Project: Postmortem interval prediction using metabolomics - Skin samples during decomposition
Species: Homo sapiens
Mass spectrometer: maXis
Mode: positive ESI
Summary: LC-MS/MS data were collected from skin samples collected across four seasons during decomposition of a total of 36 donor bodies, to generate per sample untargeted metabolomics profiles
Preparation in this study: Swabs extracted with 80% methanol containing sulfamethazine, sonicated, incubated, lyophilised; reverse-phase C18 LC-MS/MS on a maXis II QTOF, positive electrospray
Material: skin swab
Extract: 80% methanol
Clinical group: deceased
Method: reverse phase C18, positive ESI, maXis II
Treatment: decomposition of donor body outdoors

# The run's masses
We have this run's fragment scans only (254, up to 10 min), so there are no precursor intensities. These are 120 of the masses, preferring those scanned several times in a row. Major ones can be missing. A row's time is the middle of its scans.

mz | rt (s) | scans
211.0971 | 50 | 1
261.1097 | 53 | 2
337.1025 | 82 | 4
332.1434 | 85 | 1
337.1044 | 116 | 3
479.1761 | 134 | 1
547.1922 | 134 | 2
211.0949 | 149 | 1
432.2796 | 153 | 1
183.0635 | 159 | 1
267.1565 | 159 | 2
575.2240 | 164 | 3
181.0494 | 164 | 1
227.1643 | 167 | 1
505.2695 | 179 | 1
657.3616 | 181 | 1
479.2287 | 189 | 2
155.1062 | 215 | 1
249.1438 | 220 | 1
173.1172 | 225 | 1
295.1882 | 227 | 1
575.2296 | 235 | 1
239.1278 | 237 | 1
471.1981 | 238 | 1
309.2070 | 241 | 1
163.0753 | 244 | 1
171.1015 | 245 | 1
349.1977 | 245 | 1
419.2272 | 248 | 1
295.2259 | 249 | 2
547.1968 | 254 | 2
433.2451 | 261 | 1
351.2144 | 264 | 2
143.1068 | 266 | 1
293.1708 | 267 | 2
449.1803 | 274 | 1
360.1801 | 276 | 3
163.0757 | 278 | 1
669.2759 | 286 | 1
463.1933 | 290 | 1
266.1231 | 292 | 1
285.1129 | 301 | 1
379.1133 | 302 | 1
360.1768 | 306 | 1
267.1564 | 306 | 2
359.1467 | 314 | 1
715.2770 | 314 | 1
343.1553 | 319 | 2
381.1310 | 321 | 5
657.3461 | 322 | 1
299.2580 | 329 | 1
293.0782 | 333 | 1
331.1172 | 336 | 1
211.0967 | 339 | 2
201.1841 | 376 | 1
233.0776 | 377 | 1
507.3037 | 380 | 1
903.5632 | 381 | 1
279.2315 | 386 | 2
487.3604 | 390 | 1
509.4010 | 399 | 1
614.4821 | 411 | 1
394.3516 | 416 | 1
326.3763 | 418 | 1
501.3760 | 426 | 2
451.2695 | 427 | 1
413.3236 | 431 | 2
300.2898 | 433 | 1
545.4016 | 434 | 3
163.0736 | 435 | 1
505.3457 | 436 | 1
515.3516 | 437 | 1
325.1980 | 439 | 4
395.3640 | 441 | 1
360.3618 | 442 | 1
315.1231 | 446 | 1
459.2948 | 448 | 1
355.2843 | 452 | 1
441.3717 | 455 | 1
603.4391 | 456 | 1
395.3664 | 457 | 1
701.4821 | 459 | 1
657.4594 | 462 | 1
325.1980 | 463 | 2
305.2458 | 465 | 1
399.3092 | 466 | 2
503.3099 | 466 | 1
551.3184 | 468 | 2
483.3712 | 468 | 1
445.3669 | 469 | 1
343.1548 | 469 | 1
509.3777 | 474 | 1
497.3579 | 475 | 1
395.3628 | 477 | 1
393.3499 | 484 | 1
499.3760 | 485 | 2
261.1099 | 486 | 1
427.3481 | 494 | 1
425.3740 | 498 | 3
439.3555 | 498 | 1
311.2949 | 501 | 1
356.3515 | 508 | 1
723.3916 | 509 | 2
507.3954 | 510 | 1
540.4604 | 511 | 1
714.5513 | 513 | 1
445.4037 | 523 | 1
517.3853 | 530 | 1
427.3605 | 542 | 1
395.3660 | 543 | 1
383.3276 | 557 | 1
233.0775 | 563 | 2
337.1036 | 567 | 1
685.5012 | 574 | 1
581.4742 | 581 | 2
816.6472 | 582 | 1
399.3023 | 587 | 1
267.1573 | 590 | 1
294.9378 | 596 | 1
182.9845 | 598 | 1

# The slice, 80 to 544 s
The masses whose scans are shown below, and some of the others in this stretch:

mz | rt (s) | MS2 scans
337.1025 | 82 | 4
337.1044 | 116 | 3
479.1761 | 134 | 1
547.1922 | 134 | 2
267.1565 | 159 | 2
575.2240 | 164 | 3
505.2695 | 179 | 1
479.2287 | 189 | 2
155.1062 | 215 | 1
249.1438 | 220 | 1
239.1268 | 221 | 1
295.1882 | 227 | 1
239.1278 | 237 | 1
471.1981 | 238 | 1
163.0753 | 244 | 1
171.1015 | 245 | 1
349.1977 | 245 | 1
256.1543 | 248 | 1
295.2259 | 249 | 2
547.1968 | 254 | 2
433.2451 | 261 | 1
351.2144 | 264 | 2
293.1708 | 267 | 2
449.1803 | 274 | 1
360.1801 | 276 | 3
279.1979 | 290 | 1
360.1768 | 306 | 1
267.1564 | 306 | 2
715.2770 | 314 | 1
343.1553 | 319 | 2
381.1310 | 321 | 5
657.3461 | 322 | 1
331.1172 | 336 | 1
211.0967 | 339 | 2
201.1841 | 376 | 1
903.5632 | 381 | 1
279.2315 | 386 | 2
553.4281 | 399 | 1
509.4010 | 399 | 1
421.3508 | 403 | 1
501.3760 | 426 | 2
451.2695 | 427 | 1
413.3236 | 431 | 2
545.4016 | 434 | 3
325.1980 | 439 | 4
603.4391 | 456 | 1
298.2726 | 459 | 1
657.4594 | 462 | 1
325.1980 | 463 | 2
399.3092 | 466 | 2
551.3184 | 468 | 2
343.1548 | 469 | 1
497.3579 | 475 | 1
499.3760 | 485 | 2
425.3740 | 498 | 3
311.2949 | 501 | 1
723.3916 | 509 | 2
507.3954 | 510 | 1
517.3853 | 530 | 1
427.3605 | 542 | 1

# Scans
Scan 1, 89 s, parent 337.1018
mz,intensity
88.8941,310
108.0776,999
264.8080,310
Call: Ion formula C18H18NaO5+; adduct and structure open. Another ion of the same compound would help confirm this.

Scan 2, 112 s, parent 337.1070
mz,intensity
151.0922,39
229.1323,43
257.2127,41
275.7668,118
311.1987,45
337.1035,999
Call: Ion formula probably C20H17O5+. This scan alone may not settle the call.

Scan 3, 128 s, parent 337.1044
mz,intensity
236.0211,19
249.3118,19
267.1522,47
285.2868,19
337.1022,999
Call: Ion formula probably C18H18NaO5+. This scan alone may not settle the call.

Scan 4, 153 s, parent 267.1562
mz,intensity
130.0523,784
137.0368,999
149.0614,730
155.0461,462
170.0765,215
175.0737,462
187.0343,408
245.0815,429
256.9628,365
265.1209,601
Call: Ion formula probably C15H23O4+. This scan alone may not settle the call.

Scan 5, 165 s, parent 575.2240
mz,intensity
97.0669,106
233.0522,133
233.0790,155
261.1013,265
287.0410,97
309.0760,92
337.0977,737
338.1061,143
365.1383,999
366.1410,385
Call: C31H36NaO9+; most likely C31H36O9 as [M+Na]+. No structure assigned. This scan alone may not settle the call.

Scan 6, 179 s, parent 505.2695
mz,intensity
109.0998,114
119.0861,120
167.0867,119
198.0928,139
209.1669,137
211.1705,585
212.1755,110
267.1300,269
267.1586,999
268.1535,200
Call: By mass alone: 119.0861 C9H11+. Tentative formulas, best first: C30H37N2O5+ 0.08.

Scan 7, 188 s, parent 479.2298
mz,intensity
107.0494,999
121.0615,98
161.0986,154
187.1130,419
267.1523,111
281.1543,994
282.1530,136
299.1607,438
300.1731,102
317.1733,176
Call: Ion formula probably C25H35O9+. This scan alone may not settle the call.
Chance of each structure for C25H34O9 [M+H]+:
  24% OCC1OC(OC(CCc2ccc(O)cc2)CC(O)CCc2ccc(O)cc2)C(O)C(O)C1O
  76% not listed

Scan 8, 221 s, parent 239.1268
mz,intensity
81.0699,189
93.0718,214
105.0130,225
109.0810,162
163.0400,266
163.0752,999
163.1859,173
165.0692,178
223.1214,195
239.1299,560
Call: Ion formula probably C13H19O4+. This scan alone may not settle the call.

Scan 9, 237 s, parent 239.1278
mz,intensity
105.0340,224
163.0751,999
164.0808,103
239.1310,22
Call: C13H19O4+; most likely C13H18O4 as [M+H]+. No structure assigned. Class: Benzene and substituted derivatives.

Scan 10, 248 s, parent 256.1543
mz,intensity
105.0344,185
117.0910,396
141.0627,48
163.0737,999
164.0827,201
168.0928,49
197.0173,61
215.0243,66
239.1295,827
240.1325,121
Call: C13H22NO4+; most likely C13H18O4 as [M+NH4]+. No structure assigned. Class: Benzene and substituted derivatives.

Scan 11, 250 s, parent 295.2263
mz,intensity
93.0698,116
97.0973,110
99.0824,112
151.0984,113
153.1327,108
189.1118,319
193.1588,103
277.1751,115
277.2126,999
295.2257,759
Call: Fragment formulas: 193.1588 C13H21O+, 93.0698 C7H9+. Ion formula C18H31O3+; adduct and structure open.

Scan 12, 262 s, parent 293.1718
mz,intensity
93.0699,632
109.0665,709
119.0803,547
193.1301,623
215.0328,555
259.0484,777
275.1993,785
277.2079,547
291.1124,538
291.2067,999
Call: Ion formula probably C17H25O4+. This scan alone may not settle the call. Some main peaks are unassigned, so the spectrum may be mixed.

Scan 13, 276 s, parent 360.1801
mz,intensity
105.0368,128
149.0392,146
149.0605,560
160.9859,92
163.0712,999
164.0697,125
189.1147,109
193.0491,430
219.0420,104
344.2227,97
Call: Fragments: 193.0491 C10H9O4+, 164.0697 C9H10NO2+, 149.0605 C9H9O2+. Ion formula probably C20H26NO5+.

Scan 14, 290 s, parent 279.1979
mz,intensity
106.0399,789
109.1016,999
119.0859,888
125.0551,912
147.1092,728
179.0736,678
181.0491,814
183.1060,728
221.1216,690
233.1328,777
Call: By mass alone: 109.1016 C8H13+.

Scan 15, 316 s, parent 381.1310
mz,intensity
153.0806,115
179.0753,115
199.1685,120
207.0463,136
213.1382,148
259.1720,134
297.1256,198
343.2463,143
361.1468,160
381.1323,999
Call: Ion formula C20H22NaO6+; adduct and structure open. Another ion of the same compound would help confirm this.

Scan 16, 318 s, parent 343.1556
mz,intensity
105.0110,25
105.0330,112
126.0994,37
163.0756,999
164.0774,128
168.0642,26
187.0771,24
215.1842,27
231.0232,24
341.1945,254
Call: Likely Di(propylene glycol) dibenzoate, CC(COCC(C)OC(=O)c1ccccc1)OC(=O)c1ccccc1 (C20H22O5, [M+H]+). This scan alone may not settle the call.
Chance of each structure for C20H22O5 [M+H]+:
  77% Di(propylene glycol) dibenzoate, CC(COCC(C)OC(=O)c1ccccc1)OC(=O)c1ccccc1
  3% 2-(2-benzoyloxypropoxy)propyl benzoate, CC(COC(=O)c1ccccc1)OCC(C)OC(=O)c1ccccc1
  20% not listed

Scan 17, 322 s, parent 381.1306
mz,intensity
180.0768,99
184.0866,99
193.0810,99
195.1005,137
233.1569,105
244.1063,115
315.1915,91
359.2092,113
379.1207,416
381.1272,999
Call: Ion formula probably C20H22NaO6+. Another ion of the same compound would help confirm this.

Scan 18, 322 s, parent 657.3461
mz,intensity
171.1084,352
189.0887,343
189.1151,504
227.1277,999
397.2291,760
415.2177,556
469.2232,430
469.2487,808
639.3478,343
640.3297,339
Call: Unknown.

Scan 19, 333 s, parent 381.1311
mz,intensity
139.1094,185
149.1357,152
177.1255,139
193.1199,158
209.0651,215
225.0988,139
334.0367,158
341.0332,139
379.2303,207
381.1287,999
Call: Ion formula C20H22NaO6+; adduct and structure open. Another ion of the same compound would help confirm this.

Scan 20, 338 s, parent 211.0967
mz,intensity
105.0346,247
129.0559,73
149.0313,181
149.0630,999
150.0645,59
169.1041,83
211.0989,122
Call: Ion formula C11H15O4+; adduct and structure open. This scan alone may not settle the call. Some main peaks are unassigned, so the spectrum may be mixed.

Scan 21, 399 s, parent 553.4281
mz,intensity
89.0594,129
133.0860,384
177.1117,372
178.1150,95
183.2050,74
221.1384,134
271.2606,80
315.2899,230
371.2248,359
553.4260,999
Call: Assigned product ions: 177.1117 C8H17O4+, 133.0860 C6H13O3+. C29H61O9+; most likely C29H60O9 as [M+H]+. No structure assigned. Class: Organooxygen compounds.
Chance of each structure for C29H60O9 [M+H]+:
  18% CCCCCCCCCCCCCOCCOCCOCCOCCOCCOCCOCCOCCO
  82% not listed

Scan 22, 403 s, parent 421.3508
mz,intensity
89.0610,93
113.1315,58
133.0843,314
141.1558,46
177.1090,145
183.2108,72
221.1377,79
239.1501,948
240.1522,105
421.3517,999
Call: Fragment formulas: 239.1501 C10H23O6+, 183.2108 C13H27+, 113.1315 C8H17+. C23H49O6+; most likely C23H48O6 as [M+H]+. No structure assigned. Class: Organooxygen compounds.
Chance of each structure for C23H48O6 [M+H]+:
  46% 2-[2-[2-[2-(2-tridecoxyethoxy)ethoxy]ethoxy]ethoxy]ethanol, CCCCCCCCCCCCCOCCOCCOCCOCCOCCO
  4% CC(C)CC(C)CC(C)CC(C)COCCOCCOCCOCCOCCO
  3% CC(C)CC(C)CCCC(C)CCOCCOCCOCCOCCOCCO
  47% not listed

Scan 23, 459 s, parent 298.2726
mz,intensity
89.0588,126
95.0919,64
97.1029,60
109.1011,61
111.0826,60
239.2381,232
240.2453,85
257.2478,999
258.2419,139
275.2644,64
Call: Ion formula C18H36NO2+; adduct and structure open.

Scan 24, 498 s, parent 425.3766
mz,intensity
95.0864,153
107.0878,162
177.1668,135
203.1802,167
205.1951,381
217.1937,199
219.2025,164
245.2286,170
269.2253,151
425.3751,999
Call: Assigned product ions: 245.2286 C18H29+, 217.1937 C16H25+, 205.1951 C15H25+, 203.1802 C15H23+. Ion formula C30H49O+; adduct and structure open.
Chance of each structure:
  7% Betulin, C=C(C)C1CCC2(CO)CCC3(C)C(CCC4C5(C)CCC(O)C(C)(C)C5CCC43C)C12 as [M+H-H2O]+
  3% Protopanaxadiol, CC(C)=CCCC(C)(O)C1CCC2(C)C1C(O)CC1C3(C)CCC(O)C(C)(C)C3CCC12C as [M+H-2H2O]+
  90% not listed

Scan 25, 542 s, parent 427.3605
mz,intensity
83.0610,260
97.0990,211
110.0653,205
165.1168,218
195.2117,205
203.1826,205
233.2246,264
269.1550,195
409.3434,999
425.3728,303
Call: Ion formula probably C29H47O2+. This scan alone may not settle the call. Some main peaks are unassigned, so the spectrum may be mixed.

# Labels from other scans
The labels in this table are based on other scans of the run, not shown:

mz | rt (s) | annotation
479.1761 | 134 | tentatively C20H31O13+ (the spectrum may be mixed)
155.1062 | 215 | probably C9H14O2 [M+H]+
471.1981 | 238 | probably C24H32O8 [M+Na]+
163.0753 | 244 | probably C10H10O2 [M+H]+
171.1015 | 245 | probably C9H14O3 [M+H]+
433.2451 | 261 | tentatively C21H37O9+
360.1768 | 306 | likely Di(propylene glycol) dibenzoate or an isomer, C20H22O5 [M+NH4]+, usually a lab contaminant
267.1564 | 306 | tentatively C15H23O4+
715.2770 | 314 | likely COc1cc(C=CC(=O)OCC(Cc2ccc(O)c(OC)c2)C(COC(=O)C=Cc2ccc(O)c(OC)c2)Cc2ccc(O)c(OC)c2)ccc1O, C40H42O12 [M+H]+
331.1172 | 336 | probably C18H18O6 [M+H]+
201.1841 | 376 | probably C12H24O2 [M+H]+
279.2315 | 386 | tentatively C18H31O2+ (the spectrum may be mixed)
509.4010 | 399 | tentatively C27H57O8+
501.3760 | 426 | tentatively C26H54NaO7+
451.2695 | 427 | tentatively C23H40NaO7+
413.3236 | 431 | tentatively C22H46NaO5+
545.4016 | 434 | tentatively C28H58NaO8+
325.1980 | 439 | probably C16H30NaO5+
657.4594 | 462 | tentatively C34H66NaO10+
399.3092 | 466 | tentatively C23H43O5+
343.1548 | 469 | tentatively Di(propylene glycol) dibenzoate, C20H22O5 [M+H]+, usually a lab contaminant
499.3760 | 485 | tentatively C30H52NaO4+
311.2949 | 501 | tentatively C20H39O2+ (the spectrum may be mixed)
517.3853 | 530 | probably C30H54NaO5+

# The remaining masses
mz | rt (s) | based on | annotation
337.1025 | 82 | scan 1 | probably C18H18NaO5+
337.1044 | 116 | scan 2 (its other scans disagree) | tentatively C20H17O5+
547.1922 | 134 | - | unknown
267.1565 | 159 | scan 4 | tentatively C15H23O4+
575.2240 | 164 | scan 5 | probably C31H36O9 [M+Na]+
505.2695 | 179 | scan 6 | unknown
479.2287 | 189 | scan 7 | tentatively C25H35O9+
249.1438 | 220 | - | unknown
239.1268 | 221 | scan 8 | tentatively C13H19O4+
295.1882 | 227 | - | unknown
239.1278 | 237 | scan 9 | probably C13H18O4 [M+H]+
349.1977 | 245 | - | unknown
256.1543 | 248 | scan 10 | probably C13H18O4 [M+NH4]+
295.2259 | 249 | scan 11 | probably C18H31O3+
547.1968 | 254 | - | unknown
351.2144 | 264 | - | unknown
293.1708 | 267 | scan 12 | tentatively C17H25O4+ (the spectrum may be mixed)
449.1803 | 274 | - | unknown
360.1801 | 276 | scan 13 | tentatively C20H26NO5+
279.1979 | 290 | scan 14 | unknown
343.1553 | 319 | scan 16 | likely Di(propylene glycol) dibenzoate, C20H22O5 [M+H]+, usually a lab contaminant
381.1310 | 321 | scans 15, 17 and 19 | probably C20H22NaO6+
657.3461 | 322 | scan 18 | unknown
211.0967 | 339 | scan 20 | probably C11H15O4+ (the spectrum may be mixed)
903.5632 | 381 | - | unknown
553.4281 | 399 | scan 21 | probably C29H60O9 [M+H]+
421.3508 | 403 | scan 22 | probably C23H48O6 [M+H]+
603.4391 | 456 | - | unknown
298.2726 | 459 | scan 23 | C18H36NO2+
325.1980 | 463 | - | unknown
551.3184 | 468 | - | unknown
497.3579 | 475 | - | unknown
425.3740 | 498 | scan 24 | C30H49O+
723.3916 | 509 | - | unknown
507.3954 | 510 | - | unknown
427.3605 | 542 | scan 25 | tentatively C29H47O2+ (the spectrum may be mixed)